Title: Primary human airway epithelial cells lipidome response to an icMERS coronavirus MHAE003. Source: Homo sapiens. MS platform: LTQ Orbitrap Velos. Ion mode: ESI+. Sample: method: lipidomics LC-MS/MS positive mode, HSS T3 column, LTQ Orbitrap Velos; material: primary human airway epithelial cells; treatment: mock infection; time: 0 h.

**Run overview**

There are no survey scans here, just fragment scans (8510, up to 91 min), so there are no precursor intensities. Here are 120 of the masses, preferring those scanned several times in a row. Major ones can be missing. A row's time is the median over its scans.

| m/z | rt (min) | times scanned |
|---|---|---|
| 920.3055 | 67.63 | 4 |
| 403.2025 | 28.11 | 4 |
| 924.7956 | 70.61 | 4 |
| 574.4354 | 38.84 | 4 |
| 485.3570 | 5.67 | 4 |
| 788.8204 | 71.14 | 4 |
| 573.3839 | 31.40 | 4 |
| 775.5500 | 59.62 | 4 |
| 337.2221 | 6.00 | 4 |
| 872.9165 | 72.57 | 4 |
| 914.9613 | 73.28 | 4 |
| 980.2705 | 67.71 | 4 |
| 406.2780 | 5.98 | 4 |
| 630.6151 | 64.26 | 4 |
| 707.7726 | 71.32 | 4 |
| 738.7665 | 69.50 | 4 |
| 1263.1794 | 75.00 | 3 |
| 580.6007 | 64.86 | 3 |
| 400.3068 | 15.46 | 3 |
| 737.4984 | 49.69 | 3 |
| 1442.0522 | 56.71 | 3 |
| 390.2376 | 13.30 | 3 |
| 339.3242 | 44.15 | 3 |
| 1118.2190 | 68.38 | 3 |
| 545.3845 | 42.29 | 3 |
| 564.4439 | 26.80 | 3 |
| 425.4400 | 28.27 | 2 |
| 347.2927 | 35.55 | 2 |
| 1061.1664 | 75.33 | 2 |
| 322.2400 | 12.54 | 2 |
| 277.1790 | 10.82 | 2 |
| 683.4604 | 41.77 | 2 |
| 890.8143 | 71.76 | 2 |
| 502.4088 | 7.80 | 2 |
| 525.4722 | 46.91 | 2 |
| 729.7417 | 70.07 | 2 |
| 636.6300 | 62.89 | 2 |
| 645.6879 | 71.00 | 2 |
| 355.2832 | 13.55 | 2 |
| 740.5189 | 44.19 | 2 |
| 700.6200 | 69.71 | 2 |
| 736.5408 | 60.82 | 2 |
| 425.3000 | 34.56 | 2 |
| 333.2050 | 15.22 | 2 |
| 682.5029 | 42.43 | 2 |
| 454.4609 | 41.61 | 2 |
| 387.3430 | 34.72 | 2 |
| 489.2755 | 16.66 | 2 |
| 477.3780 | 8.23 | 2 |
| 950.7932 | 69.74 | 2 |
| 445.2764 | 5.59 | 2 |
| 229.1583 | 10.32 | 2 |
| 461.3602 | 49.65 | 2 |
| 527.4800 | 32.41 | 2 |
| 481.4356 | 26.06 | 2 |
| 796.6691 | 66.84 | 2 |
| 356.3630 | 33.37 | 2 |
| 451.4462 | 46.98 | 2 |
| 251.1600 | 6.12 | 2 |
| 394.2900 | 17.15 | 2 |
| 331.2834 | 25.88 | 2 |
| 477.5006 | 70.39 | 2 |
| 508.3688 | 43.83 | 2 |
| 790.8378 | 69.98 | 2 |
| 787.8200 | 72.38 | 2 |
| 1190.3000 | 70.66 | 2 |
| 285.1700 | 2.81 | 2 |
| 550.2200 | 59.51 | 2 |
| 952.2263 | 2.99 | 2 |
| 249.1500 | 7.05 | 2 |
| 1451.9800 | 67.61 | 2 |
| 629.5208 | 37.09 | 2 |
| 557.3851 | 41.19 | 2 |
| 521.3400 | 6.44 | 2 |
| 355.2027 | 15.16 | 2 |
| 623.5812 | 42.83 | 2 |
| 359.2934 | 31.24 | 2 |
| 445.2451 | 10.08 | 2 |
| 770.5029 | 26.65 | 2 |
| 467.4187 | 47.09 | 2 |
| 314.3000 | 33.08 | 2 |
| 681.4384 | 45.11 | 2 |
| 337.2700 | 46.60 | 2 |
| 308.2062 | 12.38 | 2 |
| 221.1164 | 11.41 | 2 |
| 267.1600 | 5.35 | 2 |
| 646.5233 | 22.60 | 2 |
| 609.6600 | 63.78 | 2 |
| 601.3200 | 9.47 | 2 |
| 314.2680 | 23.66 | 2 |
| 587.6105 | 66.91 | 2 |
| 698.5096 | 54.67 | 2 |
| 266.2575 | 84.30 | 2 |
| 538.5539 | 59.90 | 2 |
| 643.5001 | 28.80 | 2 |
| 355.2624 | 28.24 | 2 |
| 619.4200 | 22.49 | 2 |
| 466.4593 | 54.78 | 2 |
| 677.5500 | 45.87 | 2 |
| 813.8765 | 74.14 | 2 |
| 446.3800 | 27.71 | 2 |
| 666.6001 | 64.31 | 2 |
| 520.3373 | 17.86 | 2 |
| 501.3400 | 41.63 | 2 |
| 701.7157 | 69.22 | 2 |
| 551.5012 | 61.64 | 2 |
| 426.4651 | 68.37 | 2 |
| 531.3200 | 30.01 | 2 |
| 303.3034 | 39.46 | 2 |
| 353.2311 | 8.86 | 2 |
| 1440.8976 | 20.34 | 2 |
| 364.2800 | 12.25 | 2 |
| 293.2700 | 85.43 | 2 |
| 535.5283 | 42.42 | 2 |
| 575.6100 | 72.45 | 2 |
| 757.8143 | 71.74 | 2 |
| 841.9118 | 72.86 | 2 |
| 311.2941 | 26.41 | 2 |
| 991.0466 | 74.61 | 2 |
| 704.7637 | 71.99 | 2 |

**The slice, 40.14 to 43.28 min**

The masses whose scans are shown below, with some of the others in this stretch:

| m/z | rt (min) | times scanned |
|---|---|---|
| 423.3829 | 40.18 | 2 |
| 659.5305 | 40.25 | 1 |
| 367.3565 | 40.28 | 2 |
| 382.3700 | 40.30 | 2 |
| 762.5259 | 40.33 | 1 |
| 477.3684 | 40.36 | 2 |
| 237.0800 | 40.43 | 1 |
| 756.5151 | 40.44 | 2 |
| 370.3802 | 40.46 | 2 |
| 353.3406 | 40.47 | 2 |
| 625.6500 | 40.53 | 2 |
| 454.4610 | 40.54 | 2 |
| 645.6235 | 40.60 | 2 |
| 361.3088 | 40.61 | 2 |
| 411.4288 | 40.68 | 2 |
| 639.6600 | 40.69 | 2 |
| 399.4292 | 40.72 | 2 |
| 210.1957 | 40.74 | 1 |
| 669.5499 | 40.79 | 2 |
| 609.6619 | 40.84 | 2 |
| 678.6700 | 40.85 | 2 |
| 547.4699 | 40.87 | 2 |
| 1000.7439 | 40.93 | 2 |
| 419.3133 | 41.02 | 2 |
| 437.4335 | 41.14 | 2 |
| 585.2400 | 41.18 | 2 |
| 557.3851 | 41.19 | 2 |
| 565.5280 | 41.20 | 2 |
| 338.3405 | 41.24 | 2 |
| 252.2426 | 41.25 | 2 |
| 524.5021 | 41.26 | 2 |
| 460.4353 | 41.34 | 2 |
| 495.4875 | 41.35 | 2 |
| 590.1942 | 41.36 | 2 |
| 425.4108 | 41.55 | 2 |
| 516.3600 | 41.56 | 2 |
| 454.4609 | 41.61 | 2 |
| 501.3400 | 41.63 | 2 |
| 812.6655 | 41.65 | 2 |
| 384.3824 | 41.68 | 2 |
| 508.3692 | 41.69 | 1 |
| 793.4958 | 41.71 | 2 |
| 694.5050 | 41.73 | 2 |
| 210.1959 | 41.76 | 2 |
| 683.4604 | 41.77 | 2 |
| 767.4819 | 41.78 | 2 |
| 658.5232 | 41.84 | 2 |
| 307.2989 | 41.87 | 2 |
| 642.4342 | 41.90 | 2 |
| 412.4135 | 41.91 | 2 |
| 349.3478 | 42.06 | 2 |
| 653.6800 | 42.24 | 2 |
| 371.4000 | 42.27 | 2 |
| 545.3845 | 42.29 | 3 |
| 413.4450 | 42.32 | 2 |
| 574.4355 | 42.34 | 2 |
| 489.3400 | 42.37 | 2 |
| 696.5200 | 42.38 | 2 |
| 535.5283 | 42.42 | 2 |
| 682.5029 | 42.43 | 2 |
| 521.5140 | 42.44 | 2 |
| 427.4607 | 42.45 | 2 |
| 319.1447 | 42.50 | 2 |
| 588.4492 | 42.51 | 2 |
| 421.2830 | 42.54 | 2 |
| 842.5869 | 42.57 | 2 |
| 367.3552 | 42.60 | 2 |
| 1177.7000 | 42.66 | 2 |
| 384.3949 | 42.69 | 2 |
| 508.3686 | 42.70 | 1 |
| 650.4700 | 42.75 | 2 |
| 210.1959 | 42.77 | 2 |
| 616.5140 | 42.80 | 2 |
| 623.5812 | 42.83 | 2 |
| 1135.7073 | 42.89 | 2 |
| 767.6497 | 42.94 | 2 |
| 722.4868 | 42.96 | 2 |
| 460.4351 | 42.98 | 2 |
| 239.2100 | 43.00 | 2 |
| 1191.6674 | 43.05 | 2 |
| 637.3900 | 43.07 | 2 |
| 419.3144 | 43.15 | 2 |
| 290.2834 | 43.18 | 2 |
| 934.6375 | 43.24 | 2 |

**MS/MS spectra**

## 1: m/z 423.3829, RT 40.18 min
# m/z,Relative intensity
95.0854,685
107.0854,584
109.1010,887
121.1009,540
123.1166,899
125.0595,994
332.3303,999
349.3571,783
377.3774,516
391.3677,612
Losses from the precursor: CH2O2 to 377.3774. Small ions: 123.1166 C9H15+, 121.1009 C9H13+, 109.1010 C8H13+, 107.0854 C8H11+, 95.0854 C7H11+. No confident formula. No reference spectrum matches.

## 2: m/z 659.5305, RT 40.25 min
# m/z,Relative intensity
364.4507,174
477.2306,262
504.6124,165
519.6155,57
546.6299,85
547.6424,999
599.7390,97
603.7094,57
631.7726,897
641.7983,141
Reads as inorganic or metal-containing ion. This scan alone may not settle the call. (p = 0.69)

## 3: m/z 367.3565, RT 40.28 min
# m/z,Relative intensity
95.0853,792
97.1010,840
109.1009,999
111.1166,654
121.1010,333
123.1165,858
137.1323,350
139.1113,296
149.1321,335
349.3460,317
Tentatively the lipid FA 24:1 (C24H46O2, [M+H]+). (p = 0.59).
Peaks: 95.0853 = C7H11+; 97.1010 = C7H13+; 109.1009 = C8H13+; 111.1166 = C8H15+; 121.1010 = C9H13+; 123.1165 = C9H15+; 137.1323 = C10H17+; 139.1113 = C9H15O+; 149.1321 = C11H17+; 349.3460 = C24H45O+ loss of H2O

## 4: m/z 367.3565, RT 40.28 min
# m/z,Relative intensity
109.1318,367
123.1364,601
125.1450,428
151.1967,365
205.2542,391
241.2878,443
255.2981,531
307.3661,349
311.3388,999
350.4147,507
Best ion formula, uncertain: C24H47O2+. Much of the strong signal is not assigned to this ion.

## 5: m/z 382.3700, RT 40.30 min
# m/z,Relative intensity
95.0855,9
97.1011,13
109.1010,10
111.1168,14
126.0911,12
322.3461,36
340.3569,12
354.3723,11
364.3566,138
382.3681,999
Best ion formula, uncertain: C24H48NO2+. (p = 0.76).
Peaks: 95.0855 = C7H11+; 97.1011 = C7H13+; 109.1010 = C8H13+; 111.1168 = C8H15+; 126.0911 = C7H12NO+; 322.3461 = C22H44N+ loss of C2H4O2; 340.3569 = C22H46NO+ loss of C2H2O; 354.3723 = C23H48NO+ loss of CO; 364.3566 = C24H46NO+ loss of H2O; 382.3681 = C24H48NO2+ precursor

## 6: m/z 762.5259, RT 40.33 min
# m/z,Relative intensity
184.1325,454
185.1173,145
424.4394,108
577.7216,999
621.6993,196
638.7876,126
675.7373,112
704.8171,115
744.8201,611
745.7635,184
Best ion formula, uncertain: C40H77NO10P+. Much of the strong signal is not assigned to this ion.

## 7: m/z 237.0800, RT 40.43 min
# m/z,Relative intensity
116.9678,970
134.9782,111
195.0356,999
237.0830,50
Reads as inorganic or metal-containing ion. (p = 0.93)

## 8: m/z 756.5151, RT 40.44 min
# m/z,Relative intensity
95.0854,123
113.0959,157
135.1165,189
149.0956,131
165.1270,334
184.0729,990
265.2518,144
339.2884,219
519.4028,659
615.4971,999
Ion formula C41H75NO9P+; adduct and structure open. (p = 0.93).
Peaks: 95.0854 = C7H11+; 113.0959 = C7H13O+; 135.1165 = C10H15+; 149.0956 = C10H13O+; 165.1270 = C11H17O+; 184.0729 = C5H15NO4P+; 265.2518 = C18H33O+; 339.2884 = C21H39O3+; 519.4028 = C32H55O5+; 615.4971 = C39H67O5+

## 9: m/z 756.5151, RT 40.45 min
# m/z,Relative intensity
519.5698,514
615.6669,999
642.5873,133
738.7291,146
Ion formula C41H75NO9P+; adduct and structure open. This scan alone may not settle the call. Much of the strong signal is not assigned to this ion.

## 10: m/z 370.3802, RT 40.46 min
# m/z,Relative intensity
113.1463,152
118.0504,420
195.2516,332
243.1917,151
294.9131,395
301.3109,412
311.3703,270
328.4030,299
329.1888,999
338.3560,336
Losses from the precursor: CH4O to 338.3560. Small ions: 118.0504 C4H8NO3+. No confident formula. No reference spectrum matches.

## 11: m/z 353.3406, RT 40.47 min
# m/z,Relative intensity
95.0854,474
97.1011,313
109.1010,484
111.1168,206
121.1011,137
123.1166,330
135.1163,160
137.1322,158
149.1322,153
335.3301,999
Ion C23H45O2+, likely [M+H]+ of C23H44O2; structure open. (p = 0.87).
Peaks: 95.0854 = C7H11+; 97.1011 = C7H13+; 109.1010 = C8H13+; 111.1168 = C8H15+; 121.1011 = C9H13+; 123.1166 = C9H15+; 135.1163 = C10H15+; 137.1322 = C10H17+; 149.1322 = C11H17+; 335.3301 = C23H43O+ loss of H2O

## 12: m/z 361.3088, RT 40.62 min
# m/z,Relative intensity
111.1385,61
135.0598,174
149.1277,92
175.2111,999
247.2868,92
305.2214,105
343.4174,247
Best ion formula, uncertain: C24H41O2+. This scan alone may not settle the call. Much of the strong signal is not assigned to this ion.

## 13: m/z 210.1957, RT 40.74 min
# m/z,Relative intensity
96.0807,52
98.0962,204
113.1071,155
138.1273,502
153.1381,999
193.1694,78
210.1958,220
Ion C12H24N3+, likely [M+H]+ of C12H23N3; structure open. (p = 0.85).
Peaks: 96.0807 = C6H10N+; 98.0962 = C6H12N+; 113.1071 = C6H13N2+ loss of C6H11N; 138.1273 = C9H16N+ loss of C3H8N2; 153.1381 = C9H17N2+ loss of C3H7N; 193.1694 = C12H21N2+ loss of NH3; 210.1958 = C12H24N3+ precursor

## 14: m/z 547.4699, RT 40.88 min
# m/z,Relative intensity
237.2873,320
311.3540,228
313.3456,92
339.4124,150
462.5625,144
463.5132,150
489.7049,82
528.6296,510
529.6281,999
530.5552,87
Ion formula C35H63O4+; adduct and structure open. This scan alone may not settle the call. Much of the strong signal is not assigned to this ion.

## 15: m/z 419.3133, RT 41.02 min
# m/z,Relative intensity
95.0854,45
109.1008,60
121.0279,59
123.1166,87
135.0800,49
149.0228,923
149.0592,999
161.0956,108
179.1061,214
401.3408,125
Ion C26H43O4+, likely [M+H]+ of C26H42O4; structure open. (p = 0.96).
Peaks: 95.0854 = C7H11+; 109.1008 = C8H13+; 121.0279 = C7H5O2+; 123.1166 = C9H15+; 135.0800 = C9H11O+; 149.0228 = C8H5O3+; 149.0592 = C9H9O2+; 161.0956 = C11H13O+; 179.1061 = C11H15O2+
Chance of each structure for C26H42O4 [M+H]+: Diisononyl phthalate, CC(C)CCCCCCOC(=O)c1ccccc1C(=O)OCCCCCCC(C)C (0.24); 2-(16-methylheptadecoxycarbonyl)benzoic acid, CC(C)CCCCCCCCCCCCCCCOC(=O)c1ccccc1C(=O)O (0.07); 2-octadecoxycarbonylbenzoic acid, CCCCCCCCCCCCCCCCCCOC(=O)c1ccccc1C(=O)O (0.06); Octyl decyl phthalate, CCCCCCCCCCOC(=O)c1ccccc1C(=O)OCCCCCCCC (0.04); bis(2,3-dimethylheptan-2-yl) benzene-1,2-dicarboxylate, CCCCC(C)C(C)(C)OC(=O)c1ccccc1C(=O)OC(C)(C)C(C)CCCC (0.03); other (0.56)

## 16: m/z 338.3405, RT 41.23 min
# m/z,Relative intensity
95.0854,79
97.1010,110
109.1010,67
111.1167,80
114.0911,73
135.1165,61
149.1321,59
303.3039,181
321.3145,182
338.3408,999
C22H43NO, seen as [M+H]+: FA 22:1 amide. The chain is known only by its carbons and double bonds.
Peaks: 95.0854 = C7H11+; 97.1010 = C7H13+; 109.1010 = C8H13+; 111.1167 = C8H15+; 114.0911 = C6H12NO+; 135.1165 = C10H15+; 149.1321 = C11H17+; 303.3039 = C22H39+ loss of H2O + NH3; 321.3145 = C22H41O+ loss of NH3; 338.3408 = C22H44NO+ precursor

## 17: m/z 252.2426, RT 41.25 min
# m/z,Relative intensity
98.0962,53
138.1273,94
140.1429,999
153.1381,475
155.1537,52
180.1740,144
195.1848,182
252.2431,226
Ion C15H30N3+, likely [M+H]+ of C15H29N3; structure open. (p = 0.98).
Peaks: 98.0962 = C6H12N+; 138.1273 = C9H16N+; 140.1429 = C9H18N+; 153.1381 = C9H17N2+ loss of C6H13N; 155.1537 = C9H19N2+ loss of C6H11N; 180.1740 = C12H22N+ loss of C3H8N2; 195.1848 = C12H23N2+ loss of C3H7N; 252.2431 = C15H30N3+ precursor

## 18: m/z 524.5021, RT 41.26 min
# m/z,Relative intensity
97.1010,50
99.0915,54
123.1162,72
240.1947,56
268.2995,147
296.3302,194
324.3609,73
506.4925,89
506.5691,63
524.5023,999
Best ion formula, uncertain: C33H66NO3+. (p = 0.84).
Peaks: 97.1010 = C7H13+; 123.1162 = C9H15+; 240.1947 = C14H26NO2+; 268.2995 = C18H38N+; 296.3302 = C20H42N+; 324.3609 = C22H46N+; 506.4925 = C33H64NO2+ loss of H2O; 524.5023 = C33H66NO3+ precursor

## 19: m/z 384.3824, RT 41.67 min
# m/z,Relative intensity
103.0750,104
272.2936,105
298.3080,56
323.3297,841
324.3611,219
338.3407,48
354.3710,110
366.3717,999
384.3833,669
Ion C24H50NO2+, likely [M+H]+ of C24H49NO2; structure open. (p = 0.86).
Peaks: 103.0750 = C5H11O2+; 272.2936 = C17H38NO+; 298.3080 = C19H40NO+ loss of C5H10O; 323.3297 = C22H43O+ loss of C2H7NO; 324.3611 = C22H46N+ loss of C2H4O2; 338.3407 = C22H44NO+ loss of C2H6O; 354.3710 = C23H48NO+ loss of CH2O; 366.3717 = C24H48NO+ loss of H2O; 384.3833 = C24H50NO2+ precursor

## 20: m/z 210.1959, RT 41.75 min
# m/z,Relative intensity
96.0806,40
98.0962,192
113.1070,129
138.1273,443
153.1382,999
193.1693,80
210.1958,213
Ion C12H24N3+, likely [M+H]+ of C12H23N3; structure open. (p = 0.85).
Peaks: 96.0806 = C6H10N+; 98.0962 = C6H12N+; 113.1070 = C6H13N2+ loss of C6H11N; 138.1273 = C9H16N+ loss of C3H8N2; 153.1382 = C9H17N2+ loss of C3H7N; 193.1693 = C12H21N2+ loss of NH3; 210.1958 = C12H24N3+ precursor

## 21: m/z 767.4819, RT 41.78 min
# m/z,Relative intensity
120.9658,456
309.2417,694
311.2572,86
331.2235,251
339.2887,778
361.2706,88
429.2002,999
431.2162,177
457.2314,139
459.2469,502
Ion C40H73NaO10P+, likely [M+Na]+ of C40H73O10P; structure open. (p = 0.93). Class: Glycerophospholipids.
Peaks: 309.2417 = C19H33O3+; 331.2235 = C19H32NaO3+; 339.2887 = C21H39O3+

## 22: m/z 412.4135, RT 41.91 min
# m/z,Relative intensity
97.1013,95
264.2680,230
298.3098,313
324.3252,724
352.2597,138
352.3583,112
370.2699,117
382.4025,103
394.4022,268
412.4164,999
Ion C26H54NO2+, likely [M+H]+ of C26H53NO2; structure open. (p = 0.94).
Peaks: 97.1013 = C7H13+; 298.3098 = C19H40NO+; 324.3252 = C21H42NO+ loss of C5H12O; 352.3583 = C23H46NO+ loss of C3H8O; 382.4025 = C25H52NO+ loss of CH2O; 394.4022 = C26H52NO+ loss of H2O; 412.4164 = C26H54NO2+ precursor

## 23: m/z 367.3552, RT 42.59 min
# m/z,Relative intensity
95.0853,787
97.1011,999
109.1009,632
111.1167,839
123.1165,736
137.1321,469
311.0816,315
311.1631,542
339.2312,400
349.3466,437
Ion formula C24H47O2+; adduct and structure open. (p = 0.99).
Peaks: 95.0853 = C7H11+; 97.1011 = C7H13+; 109.1009 = C8H13+; 111.1167 = C8H15+; 123.1165 = C9H15+; 137.1321 = C10H17+; 349.3466 = C24H45O+ loss of H2O

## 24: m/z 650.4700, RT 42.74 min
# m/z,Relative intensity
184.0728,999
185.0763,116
Level 3: PC 26:0 | C34H68NO8P | [M+H]+.
Peaks: 184.0728 = C5H15NO4P+

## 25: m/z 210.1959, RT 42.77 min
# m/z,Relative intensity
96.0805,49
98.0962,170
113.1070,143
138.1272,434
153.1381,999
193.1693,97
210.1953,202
Ion C12H24N3+, likely [M+H]+ of C12H23N3; structure open. (p = 0.85).
Peaks: 96.0805 = C6H10N+; 98.0962 = C6H12N+; 113.1070 = C6H13N2+ loss of C6H11N; 138.1272 = C9H16N+ loss of C3H8N2; 153.1381 = C9H17N2+ loss of C3H7N; 193.1693 = C12H21N2+ loss of NH3; 210.1953 = C12H24N3+ precursor

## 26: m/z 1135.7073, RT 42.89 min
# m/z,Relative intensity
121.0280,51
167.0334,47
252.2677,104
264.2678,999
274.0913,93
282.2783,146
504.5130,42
Tentatively GM3 d18:1/16:0, CCCCCCCCCCCCCC=CC(O)C(COC1OC(CO)C(OC2OC(CO)C(O)C(OC3(C(=O)O)CC(O)C(NC(C)=O)C(C(O)C(O)CO)O3)C2O)C(O)C1O)NC(=O)CCCCCCCCCCCCCCC or a related isomer (C57H104N2O21, [M+H-H2O]+). (p = 0.51). Class: Sphingolipids.
Peaks: 121.0280 = C7H5O2+; 167.0334 = C8H7O4+; 252.2677 = C17H34N+; 264.2678 = C18H34N+; 274.0913 = C11H16NO7+; 282.2783 = C18H36NO+; 504.5130 = C34H66NO+
Chance of each structure for C57H104N2O21 [M+H-H2O]+: GM3 d18:1/16:0, CCCCCCCCCCCCCC=CC(O)C(COC1OC(CO)C(OC2OC(CO)C(O)C(OC3(C(=O)O)CC(O)C(NC(C)=O)C(C(O)C(O)CO)O3)C2O)C(O)C1O)NC(=O)CCCCCCCCCCCCCCC (0.30); other (0.70)

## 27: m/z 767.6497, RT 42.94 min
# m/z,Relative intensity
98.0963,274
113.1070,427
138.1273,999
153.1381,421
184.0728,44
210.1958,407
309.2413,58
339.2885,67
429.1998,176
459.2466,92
Small ions: 153.1381 C9H17N2+, 138.1273 C9H16N+, 113.1070 C6H13N2+, 98.0963 C6H12N+. No confident formula. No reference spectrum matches.

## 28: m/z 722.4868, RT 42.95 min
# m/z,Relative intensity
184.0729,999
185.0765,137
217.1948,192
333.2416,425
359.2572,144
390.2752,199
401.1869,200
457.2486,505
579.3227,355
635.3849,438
No confident formula. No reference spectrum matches.

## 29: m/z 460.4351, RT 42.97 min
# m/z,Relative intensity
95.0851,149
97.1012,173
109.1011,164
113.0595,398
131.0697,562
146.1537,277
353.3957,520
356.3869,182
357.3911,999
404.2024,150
Small ions: 146.1537 C8H20NO+, 109.1011 C8H13+, 97.1012 C7H13+, 95.0851 C7H11+. No confident formula. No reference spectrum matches.

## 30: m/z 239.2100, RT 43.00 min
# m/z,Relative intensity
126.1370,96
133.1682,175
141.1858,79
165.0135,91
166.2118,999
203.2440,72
Ion formula C14H27N2O+; adduct and structure open. This scan alone may not settle the call. Much of the strong signal is not assigned to this ion.

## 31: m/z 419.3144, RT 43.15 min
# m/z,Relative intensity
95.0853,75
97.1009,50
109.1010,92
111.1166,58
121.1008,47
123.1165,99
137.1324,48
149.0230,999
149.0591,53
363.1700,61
Ion C26H43O4+, likely [M+H]+ of C26H42O4; structure open. This scan alone may not settle the call. (p = 0.83).
Peaks: 95.0853 = C7H11+; 97.1009 = C7H13+; 109.1010 = C8H13+; 111.1166 = C8H15+; 121.1008 = C9H13+; 123.1165 = C9H15+; 137.1324 = C10H17+; 149.0230 = C8H5O3+; 149.0591 = C9H9O2+
Chance of each structure for C26H42O4 [M+H]+: Diisononyl phthalate, CC(C)CCCCCCOC(=O)c1ccccc1C(=O)OCCCCCCC(C)C (0.19); 2-(16-methylheptadecoxycarbonyl)benzoic acid, CC(C)CCCCCCCCCCCCCCCOC(=O)c1ccccc1C(=O)O (0.05); 2-octadecoxycarbonylbenzoic acid, CCCCCCCCCCCCCCCCCCOC(=O)c1ccccc1C(=O)O (0.05); Octyl decyl phthalate, CCCCCCCCCCOC(=O)c1ccccc1C(=O)OCCCCCCCC (0.03); bis(2,3-dimethylheptan-2-yl) benzene-1,2-dicarboxylate, CCCCC(C)C(C)(C)OC(=O)c1ccccc1C(=O)OC(C)(C)C(C)CCCC (0.03); other (0.65)

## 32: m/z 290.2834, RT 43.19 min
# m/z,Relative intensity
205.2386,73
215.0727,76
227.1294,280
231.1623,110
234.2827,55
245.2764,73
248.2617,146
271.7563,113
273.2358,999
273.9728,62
Ion formula C20H36N+; adduct and structure open. This scan alone may not settle the call. Much of the strong signal is not assigned to this ion.

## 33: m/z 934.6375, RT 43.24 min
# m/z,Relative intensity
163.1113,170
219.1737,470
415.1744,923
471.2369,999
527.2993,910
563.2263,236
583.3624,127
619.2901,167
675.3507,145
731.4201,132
[M+NH4]+ of C56H84O10; best candidate, uncertain: CC(C)(C)c1cc(CCC(=O)OCC(CO)(COC(=O)CCc2cc(C(C)(C)C)c(O)c(C(C)(C)C)c2)COC(=O)CCc2cc(C(C)(C)C)c(O)c(C(C)(C)C)c2)cc(C(C)(C)C)c1O. (p = 0.68).
Peaks: 163.1113 = C11H15O+; 219.1737 = C15H23O+; 415.1744 = C23H27O7+; 471.2369 = C27H35O7+; 527.2993 = C31H43O7+; 583.3624 = C35H51O7+
Chance of each structure for C56H84O10 [M+NH4]+: CC(C)(C)c1cc(CCC(=O)OCC(CO)(COC(=O)CCc2cc(C(C)(C)C)c(O)c(C(C)(C)C)c2)COC(=O)CCc2cc(C(C)(C)C)c(O)c(C(C)(C)C)c2)cc(C(C)(C)C)c1O (0.68); other (0.32)

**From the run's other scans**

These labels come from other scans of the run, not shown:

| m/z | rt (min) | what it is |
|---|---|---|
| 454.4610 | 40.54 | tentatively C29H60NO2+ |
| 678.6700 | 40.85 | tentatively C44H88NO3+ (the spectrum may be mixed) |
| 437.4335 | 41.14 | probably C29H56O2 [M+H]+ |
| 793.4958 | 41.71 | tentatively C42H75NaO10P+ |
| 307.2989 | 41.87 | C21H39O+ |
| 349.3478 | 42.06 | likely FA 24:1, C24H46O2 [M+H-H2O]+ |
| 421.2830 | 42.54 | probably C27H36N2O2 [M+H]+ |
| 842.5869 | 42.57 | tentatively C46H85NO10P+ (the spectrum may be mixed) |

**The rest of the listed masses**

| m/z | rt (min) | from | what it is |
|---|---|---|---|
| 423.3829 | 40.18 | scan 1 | unknown |
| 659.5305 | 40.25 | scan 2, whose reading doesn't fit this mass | unknown |
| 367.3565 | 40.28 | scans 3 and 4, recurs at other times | tentatively FA 24:1, C24H46O2 [M+H]+ (perhaps background, or a peak's tail) |
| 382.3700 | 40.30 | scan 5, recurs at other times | tentatively C24H48NO2+ (perhaps background, or a peak's tail) |
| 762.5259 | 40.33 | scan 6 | tentatively C40H77NO10P+ (the spectrum may be mixed) |
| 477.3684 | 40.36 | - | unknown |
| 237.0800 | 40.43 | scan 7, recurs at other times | probably an inorganic or metal-containing ion (perhaps background, or a peak's tail) |
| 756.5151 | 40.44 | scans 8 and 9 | C41H75NO9P+ |
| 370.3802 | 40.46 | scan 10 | unknown |
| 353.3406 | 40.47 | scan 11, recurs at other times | probably C23H44O2 [M+H]+ (perhaps background, or a peak's tail) |
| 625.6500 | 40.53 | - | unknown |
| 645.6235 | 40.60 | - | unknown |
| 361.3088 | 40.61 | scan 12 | tentatively C24H41O2+ (the spectrum may be mixed) |
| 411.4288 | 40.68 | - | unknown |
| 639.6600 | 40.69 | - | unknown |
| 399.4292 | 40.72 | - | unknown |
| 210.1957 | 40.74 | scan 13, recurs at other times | probably C12H23N3 [M+H]+ (perhaps background, or a peak's tail) |
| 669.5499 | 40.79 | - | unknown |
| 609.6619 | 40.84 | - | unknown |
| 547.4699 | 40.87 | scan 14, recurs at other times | probably C35H63O4+ (the spectrum may be mixed) (perhaps background, or a peak's tail) |
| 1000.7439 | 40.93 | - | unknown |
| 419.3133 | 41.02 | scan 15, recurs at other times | probably C26H42O4 [M+H]+ (perhaps background, or a peak's tail) |
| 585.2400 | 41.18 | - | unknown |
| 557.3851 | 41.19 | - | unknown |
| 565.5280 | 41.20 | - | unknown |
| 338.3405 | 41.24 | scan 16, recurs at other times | putatively FA 22:1 amide, C22H43NO [M+H]+, usually a lab contaminant (perhaps background, or a peak's tail) |
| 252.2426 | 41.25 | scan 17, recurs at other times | probably C15H29N3 [M+H]+ (perhaps background, or a peak's tail) |
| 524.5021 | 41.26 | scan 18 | tentatively C33H66NO3+ |
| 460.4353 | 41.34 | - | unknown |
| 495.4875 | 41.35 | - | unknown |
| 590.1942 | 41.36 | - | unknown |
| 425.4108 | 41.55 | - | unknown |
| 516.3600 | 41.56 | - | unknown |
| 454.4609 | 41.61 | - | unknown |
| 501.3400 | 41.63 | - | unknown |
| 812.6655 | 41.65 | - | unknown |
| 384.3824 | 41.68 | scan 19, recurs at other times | probably C24H49NO2 [M+H]+ (perhaps background, or a peak's tail) |
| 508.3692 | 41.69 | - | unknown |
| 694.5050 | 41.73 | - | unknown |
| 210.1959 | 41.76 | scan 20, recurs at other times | probably C12H23N3 [M+H]+ (perhaps background, or a peak's tail) |
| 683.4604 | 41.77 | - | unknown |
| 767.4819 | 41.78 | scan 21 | probably C40H73O10P [M+Na]+ |
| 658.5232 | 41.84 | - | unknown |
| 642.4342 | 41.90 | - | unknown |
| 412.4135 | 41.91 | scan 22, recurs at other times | probably C26H53NO2 [M+H]+ (perhaps background, or a peak's tail) |
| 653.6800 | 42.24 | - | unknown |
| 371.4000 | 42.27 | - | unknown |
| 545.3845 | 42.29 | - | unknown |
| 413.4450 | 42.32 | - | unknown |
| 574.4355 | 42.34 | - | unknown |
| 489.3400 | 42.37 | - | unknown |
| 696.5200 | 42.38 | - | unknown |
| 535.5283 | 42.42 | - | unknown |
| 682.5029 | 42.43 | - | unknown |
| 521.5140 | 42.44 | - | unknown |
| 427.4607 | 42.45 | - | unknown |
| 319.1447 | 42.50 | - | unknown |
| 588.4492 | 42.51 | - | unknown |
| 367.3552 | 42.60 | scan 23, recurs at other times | C24H47O2+ (perhaps background, or a peak's tail) |
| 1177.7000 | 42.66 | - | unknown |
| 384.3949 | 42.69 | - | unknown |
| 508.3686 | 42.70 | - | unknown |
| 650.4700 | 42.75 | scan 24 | PC 26:0, C34H68NO8P [M+H]+ |
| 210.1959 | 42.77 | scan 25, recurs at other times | probably C12H23N3 [M+H]+ (perhaps background, or a peak's tail) |
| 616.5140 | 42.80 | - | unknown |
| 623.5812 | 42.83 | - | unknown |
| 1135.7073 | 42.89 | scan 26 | tentatively GM3 d18:1/16:0 or an isomer, C57H104N2O21 [M+H-H2O]+ |
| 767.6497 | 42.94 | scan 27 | unknown |
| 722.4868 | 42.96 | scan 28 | unknown |
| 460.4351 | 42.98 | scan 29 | unknown |
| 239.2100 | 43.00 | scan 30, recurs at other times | probably C14H27N2O+ (the spectrum may be mixed) (perhaps background, or a peak's tail) |
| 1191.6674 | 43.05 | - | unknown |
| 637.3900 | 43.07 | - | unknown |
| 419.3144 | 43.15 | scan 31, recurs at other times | probably C26H42O4 [M+H]+ (perhaps background, or a peak's tail) |
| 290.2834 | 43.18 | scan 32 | probably C20H36N+ (the spectrum may be mixed) |
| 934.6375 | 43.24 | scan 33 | tentatively CC(C)(C)c1cc(CCC(=O)OCC(CO)(COC(=O)CCc2cc(C(C)(C)C)c(O)c(C(C)(C)C)c2)COC(=O)CCc2cc(C(C)(C)C)c(O)c(C(C)(C)C)c2)cc(C(C)(C)C)c1O, C56H84O10 [M+NH4]+, usually a lab contaminant |